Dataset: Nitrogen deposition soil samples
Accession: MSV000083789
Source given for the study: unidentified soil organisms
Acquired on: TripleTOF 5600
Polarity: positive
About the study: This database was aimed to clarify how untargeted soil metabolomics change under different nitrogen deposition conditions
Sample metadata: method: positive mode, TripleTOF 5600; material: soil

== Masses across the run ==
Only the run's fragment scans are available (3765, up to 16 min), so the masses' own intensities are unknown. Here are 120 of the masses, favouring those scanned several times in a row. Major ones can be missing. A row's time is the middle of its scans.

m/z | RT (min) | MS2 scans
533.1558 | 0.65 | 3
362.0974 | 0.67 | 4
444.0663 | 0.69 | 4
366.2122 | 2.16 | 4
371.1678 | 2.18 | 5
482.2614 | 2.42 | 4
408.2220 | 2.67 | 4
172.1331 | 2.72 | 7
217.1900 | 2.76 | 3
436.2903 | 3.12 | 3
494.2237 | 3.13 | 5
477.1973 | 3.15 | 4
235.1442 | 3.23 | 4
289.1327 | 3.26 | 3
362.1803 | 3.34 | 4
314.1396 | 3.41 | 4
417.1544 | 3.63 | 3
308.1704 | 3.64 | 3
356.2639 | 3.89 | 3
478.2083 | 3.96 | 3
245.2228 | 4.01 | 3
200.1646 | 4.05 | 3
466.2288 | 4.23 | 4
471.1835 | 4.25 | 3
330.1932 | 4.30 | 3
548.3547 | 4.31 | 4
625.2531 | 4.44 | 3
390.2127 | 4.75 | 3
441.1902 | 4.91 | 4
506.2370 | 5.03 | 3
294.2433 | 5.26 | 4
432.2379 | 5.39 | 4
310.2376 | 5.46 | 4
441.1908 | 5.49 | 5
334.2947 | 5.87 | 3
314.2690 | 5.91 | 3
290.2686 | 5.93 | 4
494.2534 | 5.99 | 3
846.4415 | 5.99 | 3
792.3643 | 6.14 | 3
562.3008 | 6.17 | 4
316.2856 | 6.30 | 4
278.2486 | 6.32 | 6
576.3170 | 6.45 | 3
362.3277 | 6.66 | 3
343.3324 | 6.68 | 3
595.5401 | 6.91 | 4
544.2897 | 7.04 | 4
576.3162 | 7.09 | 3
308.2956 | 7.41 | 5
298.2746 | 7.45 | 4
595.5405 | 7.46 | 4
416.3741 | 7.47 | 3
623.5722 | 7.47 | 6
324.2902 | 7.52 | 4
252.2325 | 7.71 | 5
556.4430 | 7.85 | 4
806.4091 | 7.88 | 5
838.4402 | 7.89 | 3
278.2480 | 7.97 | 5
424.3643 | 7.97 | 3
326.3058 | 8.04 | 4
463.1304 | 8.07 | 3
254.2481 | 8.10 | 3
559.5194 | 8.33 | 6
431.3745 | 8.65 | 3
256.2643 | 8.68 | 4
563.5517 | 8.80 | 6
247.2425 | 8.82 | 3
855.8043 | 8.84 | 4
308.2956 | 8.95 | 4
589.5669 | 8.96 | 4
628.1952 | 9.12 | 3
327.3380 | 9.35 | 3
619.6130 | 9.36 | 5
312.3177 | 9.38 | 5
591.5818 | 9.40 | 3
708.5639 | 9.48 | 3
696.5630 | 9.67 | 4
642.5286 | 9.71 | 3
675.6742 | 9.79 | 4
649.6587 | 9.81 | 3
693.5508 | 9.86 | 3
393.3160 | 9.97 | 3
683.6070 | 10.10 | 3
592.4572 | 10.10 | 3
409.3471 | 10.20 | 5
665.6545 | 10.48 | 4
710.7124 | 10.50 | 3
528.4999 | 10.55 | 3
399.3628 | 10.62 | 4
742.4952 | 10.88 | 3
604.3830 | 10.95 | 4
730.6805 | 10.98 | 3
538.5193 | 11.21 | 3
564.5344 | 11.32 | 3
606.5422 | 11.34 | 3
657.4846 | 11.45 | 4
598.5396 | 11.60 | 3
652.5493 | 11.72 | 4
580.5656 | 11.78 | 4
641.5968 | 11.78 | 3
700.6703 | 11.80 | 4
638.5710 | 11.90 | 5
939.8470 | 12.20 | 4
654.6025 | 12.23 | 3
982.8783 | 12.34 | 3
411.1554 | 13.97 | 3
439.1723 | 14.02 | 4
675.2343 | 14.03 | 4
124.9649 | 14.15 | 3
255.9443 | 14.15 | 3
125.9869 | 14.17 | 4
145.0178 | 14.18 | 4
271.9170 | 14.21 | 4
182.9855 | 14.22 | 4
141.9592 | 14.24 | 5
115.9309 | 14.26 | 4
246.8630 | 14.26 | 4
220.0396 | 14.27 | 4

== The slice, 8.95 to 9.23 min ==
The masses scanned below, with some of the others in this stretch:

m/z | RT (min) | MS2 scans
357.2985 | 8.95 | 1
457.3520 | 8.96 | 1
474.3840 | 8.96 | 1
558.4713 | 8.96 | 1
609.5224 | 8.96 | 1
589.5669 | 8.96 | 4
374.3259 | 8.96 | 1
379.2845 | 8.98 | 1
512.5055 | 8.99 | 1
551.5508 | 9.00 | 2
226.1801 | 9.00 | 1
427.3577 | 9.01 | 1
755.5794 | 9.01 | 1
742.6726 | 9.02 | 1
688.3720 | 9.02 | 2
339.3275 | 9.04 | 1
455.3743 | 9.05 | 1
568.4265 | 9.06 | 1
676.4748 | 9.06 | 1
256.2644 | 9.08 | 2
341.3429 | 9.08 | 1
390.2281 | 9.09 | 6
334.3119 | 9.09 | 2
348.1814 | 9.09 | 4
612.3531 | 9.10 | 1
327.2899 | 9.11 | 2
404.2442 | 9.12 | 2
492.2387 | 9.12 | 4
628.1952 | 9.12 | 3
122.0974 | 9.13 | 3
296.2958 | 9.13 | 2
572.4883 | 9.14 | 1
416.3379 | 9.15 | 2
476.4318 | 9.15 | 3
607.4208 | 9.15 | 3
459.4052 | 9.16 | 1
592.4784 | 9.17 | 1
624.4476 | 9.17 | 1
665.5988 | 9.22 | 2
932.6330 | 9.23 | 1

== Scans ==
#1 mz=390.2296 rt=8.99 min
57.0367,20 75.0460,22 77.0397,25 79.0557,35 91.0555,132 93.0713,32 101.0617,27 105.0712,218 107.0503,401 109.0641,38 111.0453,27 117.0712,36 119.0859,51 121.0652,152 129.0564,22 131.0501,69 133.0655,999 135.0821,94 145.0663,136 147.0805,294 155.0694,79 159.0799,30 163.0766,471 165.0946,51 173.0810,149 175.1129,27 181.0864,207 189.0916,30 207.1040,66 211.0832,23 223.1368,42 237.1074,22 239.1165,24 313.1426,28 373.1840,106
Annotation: Ion formula C22H32NO5+; adduct and structure open.
Peak assignments: m/z 91.0555 C7H7+ | m/z 105.0712 C8H9+ | m/z 107.0503 C7H7O+ | m/z 119.0859 C9H11+ | m/z 121.0652 C8H9O+ | m/z 131.0501 C9H7O+ | m/z 133.0655 C9H9O+ | m/z 135.0821 C9H11O+ | m/z 145.0663 C10H9O+ | m/z 147.0805 C10H11O+ | m/z 155.0694 C8H11O3+ | m/z 163.0766 C10H11O2+ | m/z 173.0810 C8H13O4+ | m/z 181.0864 C10H13O3+

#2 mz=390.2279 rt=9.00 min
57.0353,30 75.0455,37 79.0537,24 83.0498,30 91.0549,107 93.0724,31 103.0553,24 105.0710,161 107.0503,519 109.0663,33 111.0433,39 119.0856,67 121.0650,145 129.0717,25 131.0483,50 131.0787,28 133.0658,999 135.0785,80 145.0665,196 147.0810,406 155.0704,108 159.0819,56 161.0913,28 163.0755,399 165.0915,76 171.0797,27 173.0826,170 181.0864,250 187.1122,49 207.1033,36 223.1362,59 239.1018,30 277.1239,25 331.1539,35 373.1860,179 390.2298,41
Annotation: Ion formula C22H32NO5+; adduct and structure open.
Peak assignments: m/z 91.0549 C7H7+ | m/z 105.0710 C8H9+ | m/z 107.0503 C7H7O+ | m/z 119.0856 C9H11+ | m/z 121.0650 C8H9O+ | m/z 131.0483 C9H7O+ | m/z 133.0658 C9H9O+ | m/z 145.0665 C10H9O+ | m/z 147.0810 C10H11O+ | m/z 155.0704 C8H11O3+ | m/z 159.0819 C11H11O+ | m/z 163.0755 C10H11O2+ | m/z 165.0915 C10H13O2+ | m/z 173.0826 C8H13O4+ | m/z 181.0864 C10H13O3+ | m/z 187.1122 C13H15O+ | m/z 390.2298 C22H32NO5+ (precursor)

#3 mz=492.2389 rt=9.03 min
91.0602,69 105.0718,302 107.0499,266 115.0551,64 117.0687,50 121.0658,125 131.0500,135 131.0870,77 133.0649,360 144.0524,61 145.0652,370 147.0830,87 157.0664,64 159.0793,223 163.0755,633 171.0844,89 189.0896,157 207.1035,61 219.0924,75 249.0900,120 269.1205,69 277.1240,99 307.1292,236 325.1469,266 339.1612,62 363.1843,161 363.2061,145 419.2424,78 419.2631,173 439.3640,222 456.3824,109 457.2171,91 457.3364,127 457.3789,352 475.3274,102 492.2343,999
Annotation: Ion formula C29H34NO6+; adduct and structure open.
Peak assignments: m/z 107.0499 C7H7O+ | m/z 115.0551 C9H7+ | m/z 117.0687 C9H9+ | m/z 121.0658 C8H9O+ | m/z 131.0500 C9H7O+ | m/z 131.0870 C10H11+ | m/z 133.0649 C9H9O+ | m/z 145.0652 C10H9O+ | m/z 157.0664 C11H9O+ | m/z 159.0793 C11H11O+ | m/z 163.0755 C10H11O2+ | m/z 189.0896 C12H13O2+ | m/z 207.1035 C12H15O3+ | m/z 249.0900 C17H13O2+ | m/z 277.1240 C19H17O2+ | m/z 339.1612 C21H23O4+ | m/z 492.2343 C29H34NO6+ (precursor)

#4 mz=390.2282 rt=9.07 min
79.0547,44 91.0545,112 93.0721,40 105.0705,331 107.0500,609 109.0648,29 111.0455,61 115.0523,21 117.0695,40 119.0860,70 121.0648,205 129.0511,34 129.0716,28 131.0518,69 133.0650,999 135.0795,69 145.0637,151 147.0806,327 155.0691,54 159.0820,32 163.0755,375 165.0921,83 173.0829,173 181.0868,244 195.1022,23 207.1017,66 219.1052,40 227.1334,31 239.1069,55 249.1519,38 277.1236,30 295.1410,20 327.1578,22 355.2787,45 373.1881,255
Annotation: Ion formula C22H32NO5+; adduct and structure open.
Peak assignments: m/z 79.0547 C6H7+ | m/z 91.0545 C7H7+ | m/z 105.0705 C8H9+ | m/z 107.0500 C7H7O+ | m/z 111.0455 C6H7O2+ | m/z 117.0695 C9H9+ | m/z 119.0860 C9H11+ | m/z 121.0648 C8H9O+ | m/z 133.0650 C9H9O+ | m/z 135.0795 C9H11O+ | m/z 145.0637 C10H9O+ | m/z 147.0806 C10H11O+ | m/z 155.0691 C8H11O3+ | m/z 163.0755 C10H11O2+ | m/z 165.0921 C10H13O2+ | m/z 181.0868 C10H13O3+ | m/z 207.1017 C12H15O3+

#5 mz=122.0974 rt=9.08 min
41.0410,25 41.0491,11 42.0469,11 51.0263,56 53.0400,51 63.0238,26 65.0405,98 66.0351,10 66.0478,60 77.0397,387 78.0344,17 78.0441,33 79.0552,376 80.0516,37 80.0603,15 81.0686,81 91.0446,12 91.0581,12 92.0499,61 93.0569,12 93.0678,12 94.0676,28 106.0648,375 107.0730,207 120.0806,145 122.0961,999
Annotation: Likely formula C8H11N ([M+H]+, ion C8H12N+). Likely class: Pyridines and derivatives.
Peak assignments: m/z 53.0400 C4H5+ (C4H7N lost) | m/z 63.0238 C5H3+ (C3H9N lost) | m/z 77.0397 C6H5+ (C2H7N lost) | m/z 78.0344 C5H4N+ (C3H8 lost) | m/z 79.0552 C6H7+ (C2H5N lost) | m/z 81.0686 C6H9+ (C2H3N lost) | m/z 92.0499 C6H6N+ (C2H6 lost) | m/z 106.0648 C7H8N+ (CH4 lost) | m/z 122.0961 C8H12N+ (precursor)
Ranked candidates for C8H11N [M+H]+: 2,4,6-Trimethylpyridine, Cc1cc(C)nc(C)c1, p=0.28 | 2,3,6-trimethylpyridine, Cc1ccc(C)c(C)n1, p=0.06 | 2,3,5-Trimethylpyridine, Cc1cnc(C)c(C)c1, p=0.04 | none of these, p=0.62

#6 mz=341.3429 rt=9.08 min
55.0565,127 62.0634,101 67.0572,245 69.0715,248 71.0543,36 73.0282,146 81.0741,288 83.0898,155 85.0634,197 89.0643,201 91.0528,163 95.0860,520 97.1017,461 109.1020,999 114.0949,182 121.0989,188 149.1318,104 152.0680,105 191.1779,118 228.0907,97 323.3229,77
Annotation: Best ion formula, uncertain: C22H45O2+.
Peak assignments: m/z 69.0715 C5H9+ | m/z 73.0282 C3H5O2+ | m/z 85.0634 C5H9O+ | m/z 95.0860 C7H11+ | m/z 97.1017 C7H13+ | m/z 109.1020 C8H13+ | m/z 149.1318 C11H17+
Ranked candidates for C22H44O2 [M+H]+: docos-13-ene-1,12-diol, CCCCCCCCC=CC(O)CCCCCCCCCCCO, p=0.24 | none of these, p=0.76

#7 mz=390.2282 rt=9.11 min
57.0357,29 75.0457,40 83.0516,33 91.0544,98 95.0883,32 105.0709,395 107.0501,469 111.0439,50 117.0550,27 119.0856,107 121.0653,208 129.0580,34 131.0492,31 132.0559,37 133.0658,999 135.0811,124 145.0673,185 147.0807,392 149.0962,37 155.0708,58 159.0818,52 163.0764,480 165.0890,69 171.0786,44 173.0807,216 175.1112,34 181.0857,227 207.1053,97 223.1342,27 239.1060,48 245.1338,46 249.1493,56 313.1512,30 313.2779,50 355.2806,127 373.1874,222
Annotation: Ion formula C22H32NO5+; adduct and structure open.
Peak assignments: m/z 75.0457 C3H7O2+ | m/z 91.0544 C7H7+ | m/z 105.0709 C8H9+ | m/z 107.0501 C7H7O+ | m/z 111.0439 C6H7O2+ | m/z 119.0856 C9H11+ | m/z 121.0653 C8H9O+ | m/z 133.0658 C9H9O+ | m/z 135.0811 C9H11O+ | m/z 147.0807 C10H11O+ | m/z 155.0708 C8H11O3+ | m/z 159.0818 C11H11O+ | m/z 163.0764 C10H11O2+ | m/z 173.0807 C8H13O4+ | m/z 181.0857 C10H13O3+ | m/z 245.1338 C19H17+ | m/z 249.1493 C15H21O3+

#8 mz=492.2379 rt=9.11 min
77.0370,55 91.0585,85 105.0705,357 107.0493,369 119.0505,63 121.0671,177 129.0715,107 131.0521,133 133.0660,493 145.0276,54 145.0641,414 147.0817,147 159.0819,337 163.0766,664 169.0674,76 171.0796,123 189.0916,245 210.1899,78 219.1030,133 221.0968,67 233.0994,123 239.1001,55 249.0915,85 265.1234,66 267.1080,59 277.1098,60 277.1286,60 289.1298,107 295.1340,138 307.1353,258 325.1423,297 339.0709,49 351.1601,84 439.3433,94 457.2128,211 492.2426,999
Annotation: Likely formula C29H30O6 ([M+NH4]+, ion C29H34NO6+).
Peak assignments: m/z 105.0705 C8H9+ | m/z 107.0493 C7H7O+ | m/z 119.0505 C8H7O+ | m/z 129.0715 C10H9+ | m/z 133.0660 C9H9O+ | m/z 145.0276 C9H5O2+ | m/z 145.0641 C10H9O+ | m/z 147.0817 C10H11O+ | m/z 159.0819 C11H11O+ | m/z 163.0766 C10H11O2+ | m/z 171.0796 C12H11O+ | m/z 189.0916 C12H13O2+ | m/z 219.1030 C13H15O3+ | m/z 221.0968 C16H13O+ | m/z 249.0915 C17H13O2+ | m/z 265.1234 C18H17O2+ | m/z 295.1340 C19H19O3+ | m/z 307.1353 C20H19O3+ | m/z 325.1423 C20H21O4+ | m/z 351.1601 C22H23O4+ | m/z 492.2426 C29H34NO6+ (precursor)
Ranked candidates for C29H30O6 [M+NH4]+: CC(c1ccc(OCC2CO2)cc1)(c1ccc(OCC2CO2)cc1)c1ccc(OCC2CO2)cc1, p=0.12 | c1cc(OCC2CO2)ccc1Cc1ccc(OCC2CO2)c(Cc2ccc(OCC3CO3)cc2)c1, p=0.05 | none of these, p=0.83

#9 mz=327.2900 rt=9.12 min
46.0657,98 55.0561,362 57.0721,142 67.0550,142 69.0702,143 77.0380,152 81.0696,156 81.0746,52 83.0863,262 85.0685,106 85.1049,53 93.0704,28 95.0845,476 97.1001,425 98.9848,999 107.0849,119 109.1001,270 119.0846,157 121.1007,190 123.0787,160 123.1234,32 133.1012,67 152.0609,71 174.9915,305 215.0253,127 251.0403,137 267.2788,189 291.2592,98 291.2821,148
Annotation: Likely formula C20H38O3 ([M+H]+, ion C20H39O3+).

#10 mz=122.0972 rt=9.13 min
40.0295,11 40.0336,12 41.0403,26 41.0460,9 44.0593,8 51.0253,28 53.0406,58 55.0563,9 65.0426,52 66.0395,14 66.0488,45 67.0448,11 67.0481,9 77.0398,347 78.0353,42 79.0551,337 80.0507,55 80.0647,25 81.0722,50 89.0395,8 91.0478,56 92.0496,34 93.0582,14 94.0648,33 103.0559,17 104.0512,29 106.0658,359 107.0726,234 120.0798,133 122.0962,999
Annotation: Likely formula C8H11N ([M+H]+, ion C8H12N+). Likely class: Pyridines and derivatives.
Peak assignments: m/z 77.0398 C6H5+ (C2H7N lost) | m/z 78.0353 C5H4N+ (C3H8 lost) | m/z 79.0551 C6H7+ (C2H5N lost) | m/z 80.0507 C5H6N+ (C3H6 lost) | m/z 92.0496 C6H6N+ (C2H6 lost) | m/z 94.0648 C6H8N+ (C2H4 lost) | m/z 106.0658 C7H8N+ (CH4 lost) | m/z 122.0962 C8H12N+ (precursor)
Ranked candidates for C8H11N [M+H]+: 2,4,6-Trimethylpyridine, Cc1cc(C)nc(C)c1, p=0.28 | 2,3,6-trimethylpyridine, Cc1ccc(C)c(C)n1, p=0.06 | 2,3,5-Trimethylpyridine, Cc1cnc(C)c(C)c1, p=0.04 | none of these, p=0.62

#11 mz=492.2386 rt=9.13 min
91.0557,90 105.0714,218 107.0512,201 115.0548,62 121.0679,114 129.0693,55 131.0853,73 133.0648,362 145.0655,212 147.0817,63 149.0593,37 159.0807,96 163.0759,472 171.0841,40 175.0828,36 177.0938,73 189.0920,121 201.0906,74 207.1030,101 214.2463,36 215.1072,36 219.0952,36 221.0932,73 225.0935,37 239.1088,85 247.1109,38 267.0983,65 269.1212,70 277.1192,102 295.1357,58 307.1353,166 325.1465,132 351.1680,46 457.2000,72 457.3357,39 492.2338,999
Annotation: Ion formula C29H34NO6+; adduct and structure open.
Peak assignments: m/z 91.0557 C7H7+ | m/z 105.0714 C8H9+ | m/z 115.0548 C9H7+ | m/z 129.0693 C10H9+ | m/z 131.0853 C10H11+ | m/z 133.0648 C9H9O+ | m/z 145.0655 C10H9O+ | m/z 147.0817 C10H11O+ | m/z 149.0593 C9H9O2+ | m/z 159.0807 C11H11O+ | m/z 163.0759 C10H11O2+ | m/z 189.0920 C12H13O2+ | m/z 201.0906 C13H13O2+ | m/z 207.1030 C12H15O3+ | m/z 215.1072 C14H15O2+ | m/z 225.0935 C15H13O2+ | m/z 239.1088 C16H15O2+ | m/z 247.1109 C18H15O+ | m/z 307.1353 C20H19O3+ | m/z 457.2000 C29H29O5+ (H2O + NH3 lost) | m/z 492.2338 C29H34NO6+ (precursor)

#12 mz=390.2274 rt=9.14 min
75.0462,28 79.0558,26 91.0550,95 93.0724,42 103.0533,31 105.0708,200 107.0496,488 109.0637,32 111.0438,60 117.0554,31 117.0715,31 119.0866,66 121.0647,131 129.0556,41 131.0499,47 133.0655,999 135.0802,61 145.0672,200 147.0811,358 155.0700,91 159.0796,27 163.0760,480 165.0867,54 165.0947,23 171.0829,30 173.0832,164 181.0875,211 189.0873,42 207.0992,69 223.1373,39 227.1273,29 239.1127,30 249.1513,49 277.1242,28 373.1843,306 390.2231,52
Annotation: Ion formula C22H32NO5+; adduct and structure open.
Peak assignments: m/z 91.0550 C7H7+ | m/z 105.0708 C8H9+ | m/z 107.0496 C7H7O+ | m/z 111.0438 C6H7O2+ | m/z 119.0866 C9H11+ | m/z 121.0647 C8H9O+ | m/z 129.0556 C6H9O3+ | m/z 131.0499 C9H7O+ | m/z 133.0655 C9H9O+ | m/z 135.0802 C9H11O+ | m/z 147.0811 C10H11O+ | m/z 155.0700 C8H11O3+ | m/z 163.0760 C10H11O2+ | m/z 181.0875 C10H13O3+ | m/z 249.1513 C15H21O3+

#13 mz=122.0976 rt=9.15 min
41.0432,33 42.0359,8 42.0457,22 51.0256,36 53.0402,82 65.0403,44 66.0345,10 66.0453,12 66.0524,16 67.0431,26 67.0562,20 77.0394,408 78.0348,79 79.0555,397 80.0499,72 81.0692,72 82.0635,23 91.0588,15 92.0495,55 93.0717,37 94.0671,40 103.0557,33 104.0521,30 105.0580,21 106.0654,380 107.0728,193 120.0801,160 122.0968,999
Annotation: Likely formula C8H11N ([M+H]+, ion C8H12N+). Likely class: Pyridines and derivatives.
Peak assignments: m/z 53.0402 C4H5+ (C4H7N lost) | m/z 77.0394 C6H5+ (C2H7N lost) | m/z 78.0348 C5H4N+ (C3H8 lost) | m/z 79.0555 C6H7+ (C2H5N lost) | m/z 80.0499 C5H6N+ (C3H6 lost) | m/z 81.0692 C6H9+ (C2H3N lost) | m/z 92.0495 C6H6N+ (C2H6 lost) | m/z 106.0654 C7H8N+ (CH4 lost) | m/z 122.0968 C8H12N+ (precursor)
Ranked candidates for C8H11N [M+H]+: 2,4,6-Trimethylpyridine, Cc1cc(C)nc(C)c1, p=0.28 | 2,3,6-trimethylpyridine, Cc1ccc(C)c(C)n1, p=0.06 | 2,3,5-Trimethylpyridine, Cc1cnc(C)c(C)c1, p=0.04 | none of these, p=0.62

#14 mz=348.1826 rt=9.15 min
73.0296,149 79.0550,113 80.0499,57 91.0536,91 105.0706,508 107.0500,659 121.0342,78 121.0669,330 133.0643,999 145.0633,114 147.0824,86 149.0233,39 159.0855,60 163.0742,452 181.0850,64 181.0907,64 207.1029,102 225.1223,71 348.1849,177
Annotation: Likely formula C19H22O5 ([M+NH4]+, ion C19H26NO5+).
Peak assignments: m/z 73.0296 C3H5O2+ | m/z 79.0550 C6H7+ | m/z 91.0536 C7H7+ | m/z 105.0706 C8H9+ | m/z 107.0500 C7H7O+ | m/z 133.0643 C9H9O+ | m/z 163.0742 C10H11O2+ | m/z 181.0850 C10H13O3+ | m/z 207.1029 C12H15O3+ | m/z 348.1849 C19H26NO5+ (precursor)
Ranked candidates for C19H22O5 [M+NH4]+: OCC(O)COc1ccc(Cc2ccc(OCC3CO3)cc2)cc1, p=0.18 | OCC(O)COc1ccccc1Cc1ccccc1OCC1CO1, p=0.06 | OCC(O)COc1ccccc1Cc1ccc(OCC2CO2)cc1, p=0.05 | none of these, p=0.71

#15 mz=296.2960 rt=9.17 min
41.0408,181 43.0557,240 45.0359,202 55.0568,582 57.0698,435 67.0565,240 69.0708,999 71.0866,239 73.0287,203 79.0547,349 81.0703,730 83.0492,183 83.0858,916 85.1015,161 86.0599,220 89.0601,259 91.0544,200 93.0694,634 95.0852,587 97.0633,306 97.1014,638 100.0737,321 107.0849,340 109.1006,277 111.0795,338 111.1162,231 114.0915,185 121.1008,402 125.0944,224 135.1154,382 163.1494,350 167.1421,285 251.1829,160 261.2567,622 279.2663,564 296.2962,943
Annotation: Ion formula C19H38NO+; adduct and structure open. Likely class: Fatty Acyls.
Peak assignments: m/z 43.0557 C3H7+ | m/z 57.0698 C4H9+ | m/z 69.0708 C5H9+ | m/z 71.0866 C5H11+ | m/z 79.0547 C6H7+ | m/z 81.0703 C6H9+ | m/z 83.0492 C5H7O+ | m/z 83.0858 C6H11+ | m/z 85.1015 C6H13+ | m/z 86.0599 C4H8NO+ | m/z 91.0544 C7H7+ | m/z 93.0694 C7H9+ | m/z 95.0852 C7H11+ | m/z 97.1014 C7H13+ | m/z 107.0849 C8H11+ | m/z 109.1006 C8H13+ | m/z 111.0795 C7H11O+ | m/z 111.1162 C8H15+ | m/z 114.0915 C6H12NO+ | m/z 121.1008 C9H13+ | m/z 167.1421 C11H19O+ | m/z 261.2567 C19H33+ (H2O + NH3 lost) | m/z 279.2663 C19H35O+ (NH3 lost) | m/z 296.2962 C19H38NO+ (precursor)

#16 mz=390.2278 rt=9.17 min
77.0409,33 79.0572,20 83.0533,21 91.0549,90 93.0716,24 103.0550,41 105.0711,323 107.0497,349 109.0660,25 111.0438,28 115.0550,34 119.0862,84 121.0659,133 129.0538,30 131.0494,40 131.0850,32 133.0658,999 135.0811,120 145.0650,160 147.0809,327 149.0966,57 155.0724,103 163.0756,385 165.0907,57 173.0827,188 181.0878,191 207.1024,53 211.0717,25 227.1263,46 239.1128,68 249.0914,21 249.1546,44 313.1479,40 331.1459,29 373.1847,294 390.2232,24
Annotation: Ion formula C22H32NO5+; adduct and structure open.
Peak assignments: m/z 91.0549 C7H7+ | m/z 103.0550 C8H7+ | m/z 105.0711 C8H9+ | m/z 107.0497 C7H7O+ | m/z 119.0862 C9H11+ | m/z 121.0659 C8H9O+ | m/z 133.0658 C9H9O+ | m/z 135.0811 C9H11O+ | m/z 145.0650 C10H9O+ | m/z 147.0809 C10H11O+ | m/z 149.0966 C10H13O+ | m/z 163.0756 C10H11O2+ | m/z 165.0907 C10H13O2+ | m/z 173.0827 C8H13O4+ | m/z 181.0878 C10H13O3+ | m/z 207.1024 C12H15O3+ | m/z 227.1263 C12H19O4+

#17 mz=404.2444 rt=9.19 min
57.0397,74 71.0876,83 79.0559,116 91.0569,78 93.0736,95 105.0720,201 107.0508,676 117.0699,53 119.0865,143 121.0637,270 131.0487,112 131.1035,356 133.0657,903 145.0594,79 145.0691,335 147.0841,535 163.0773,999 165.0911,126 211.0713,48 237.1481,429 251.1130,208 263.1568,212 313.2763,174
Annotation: Ion formula C23H34NO5+; adduct and structure open.
Peak assignments: m/z 79.0559 C6H7+ | m/z 107.0508 C7H7O+ | m/z 117.0699 C9H9+ | m/z 119.0865 C9H11+ | m/z 121.0637 C8H9O+ | m/z 131.0487 C9H7O+ | m/z 133.0657 C9H9O+ | m/z 163.0773 C10H11O2+ | m/z 165.0911 C10H13O2+ | m/z 237.1481 C14H21O3+

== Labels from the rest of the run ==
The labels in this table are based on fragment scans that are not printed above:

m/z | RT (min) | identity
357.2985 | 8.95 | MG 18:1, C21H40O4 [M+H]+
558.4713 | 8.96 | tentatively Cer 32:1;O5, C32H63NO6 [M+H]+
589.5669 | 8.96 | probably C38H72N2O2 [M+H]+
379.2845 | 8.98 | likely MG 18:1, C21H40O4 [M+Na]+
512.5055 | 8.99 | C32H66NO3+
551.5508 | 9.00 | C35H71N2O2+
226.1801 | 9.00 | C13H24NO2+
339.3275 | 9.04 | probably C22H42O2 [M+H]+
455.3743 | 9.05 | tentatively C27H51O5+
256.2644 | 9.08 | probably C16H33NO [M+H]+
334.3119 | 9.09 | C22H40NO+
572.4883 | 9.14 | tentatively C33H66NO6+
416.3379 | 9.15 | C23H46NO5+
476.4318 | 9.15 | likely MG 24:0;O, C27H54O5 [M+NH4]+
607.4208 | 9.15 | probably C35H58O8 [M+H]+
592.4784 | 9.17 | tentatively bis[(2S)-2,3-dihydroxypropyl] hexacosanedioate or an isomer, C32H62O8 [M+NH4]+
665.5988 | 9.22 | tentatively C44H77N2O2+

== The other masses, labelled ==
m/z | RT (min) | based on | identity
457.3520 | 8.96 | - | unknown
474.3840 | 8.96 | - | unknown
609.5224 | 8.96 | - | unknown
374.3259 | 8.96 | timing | probably [M+NH4]+ of the molecule that gives 357.2985 (MG 18:1)
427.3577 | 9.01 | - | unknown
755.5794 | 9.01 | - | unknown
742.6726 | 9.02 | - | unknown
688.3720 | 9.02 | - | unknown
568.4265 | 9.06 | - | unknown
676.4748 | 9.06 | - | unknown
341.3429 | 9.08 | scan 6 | tentatively C22H45O2+
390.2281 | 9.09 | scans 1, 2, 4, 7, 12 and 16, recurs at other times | C22H32NO5+ (perhaps background, or a peak's tail)
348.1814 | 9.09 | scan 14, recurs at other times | probably C19H22O5 [M+NH4]+ (perhaps background, or a peak's tail)
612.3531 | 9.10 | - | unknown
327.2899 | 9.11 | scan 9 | probably C20H38O3 [M+H]+
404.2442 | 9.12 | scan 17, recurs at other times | C23H34NO5+ (perhaps background, or a peak's tail)
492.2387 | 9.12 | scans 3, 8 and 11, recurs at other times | probably C29H30O6 [M+NH4]+ (perhaps background, or a peak's tail)
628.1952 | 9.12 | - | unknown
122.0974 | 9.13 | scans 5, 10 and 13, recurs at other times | probably C8H11N [M+H]+ (perhaps background, or a peak's tail)
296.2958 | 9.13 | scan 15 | C19H38NO+
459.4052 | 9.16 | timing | probably [M+H]+ of the molecule that gives 476.4318 (likely MG 24:0;O)
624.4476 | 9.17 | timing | probably [M+NH4]+ of the molecule that gives 607.4208 (C35H58O8)
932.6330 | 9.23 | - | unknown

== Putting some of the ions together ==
- At 8.95 min, 2 masses probably come from one molecule, MG 18:1 (C21H40O4): 357.2985 [M+H]+ and 374.3259 [M+NH4]+.
- At 9.15 min, 2 masses probably come from one molecule, likely MG 24:0;O (C27H54O5): 476.4318 [M+NH4]+ and 459.4052 [M+H]+.
- At 9.15 min, 2 masses probably come from one molecule, C35H58O8: 607.4208 [M+H]+ and 624.4476 [M+NH4]+.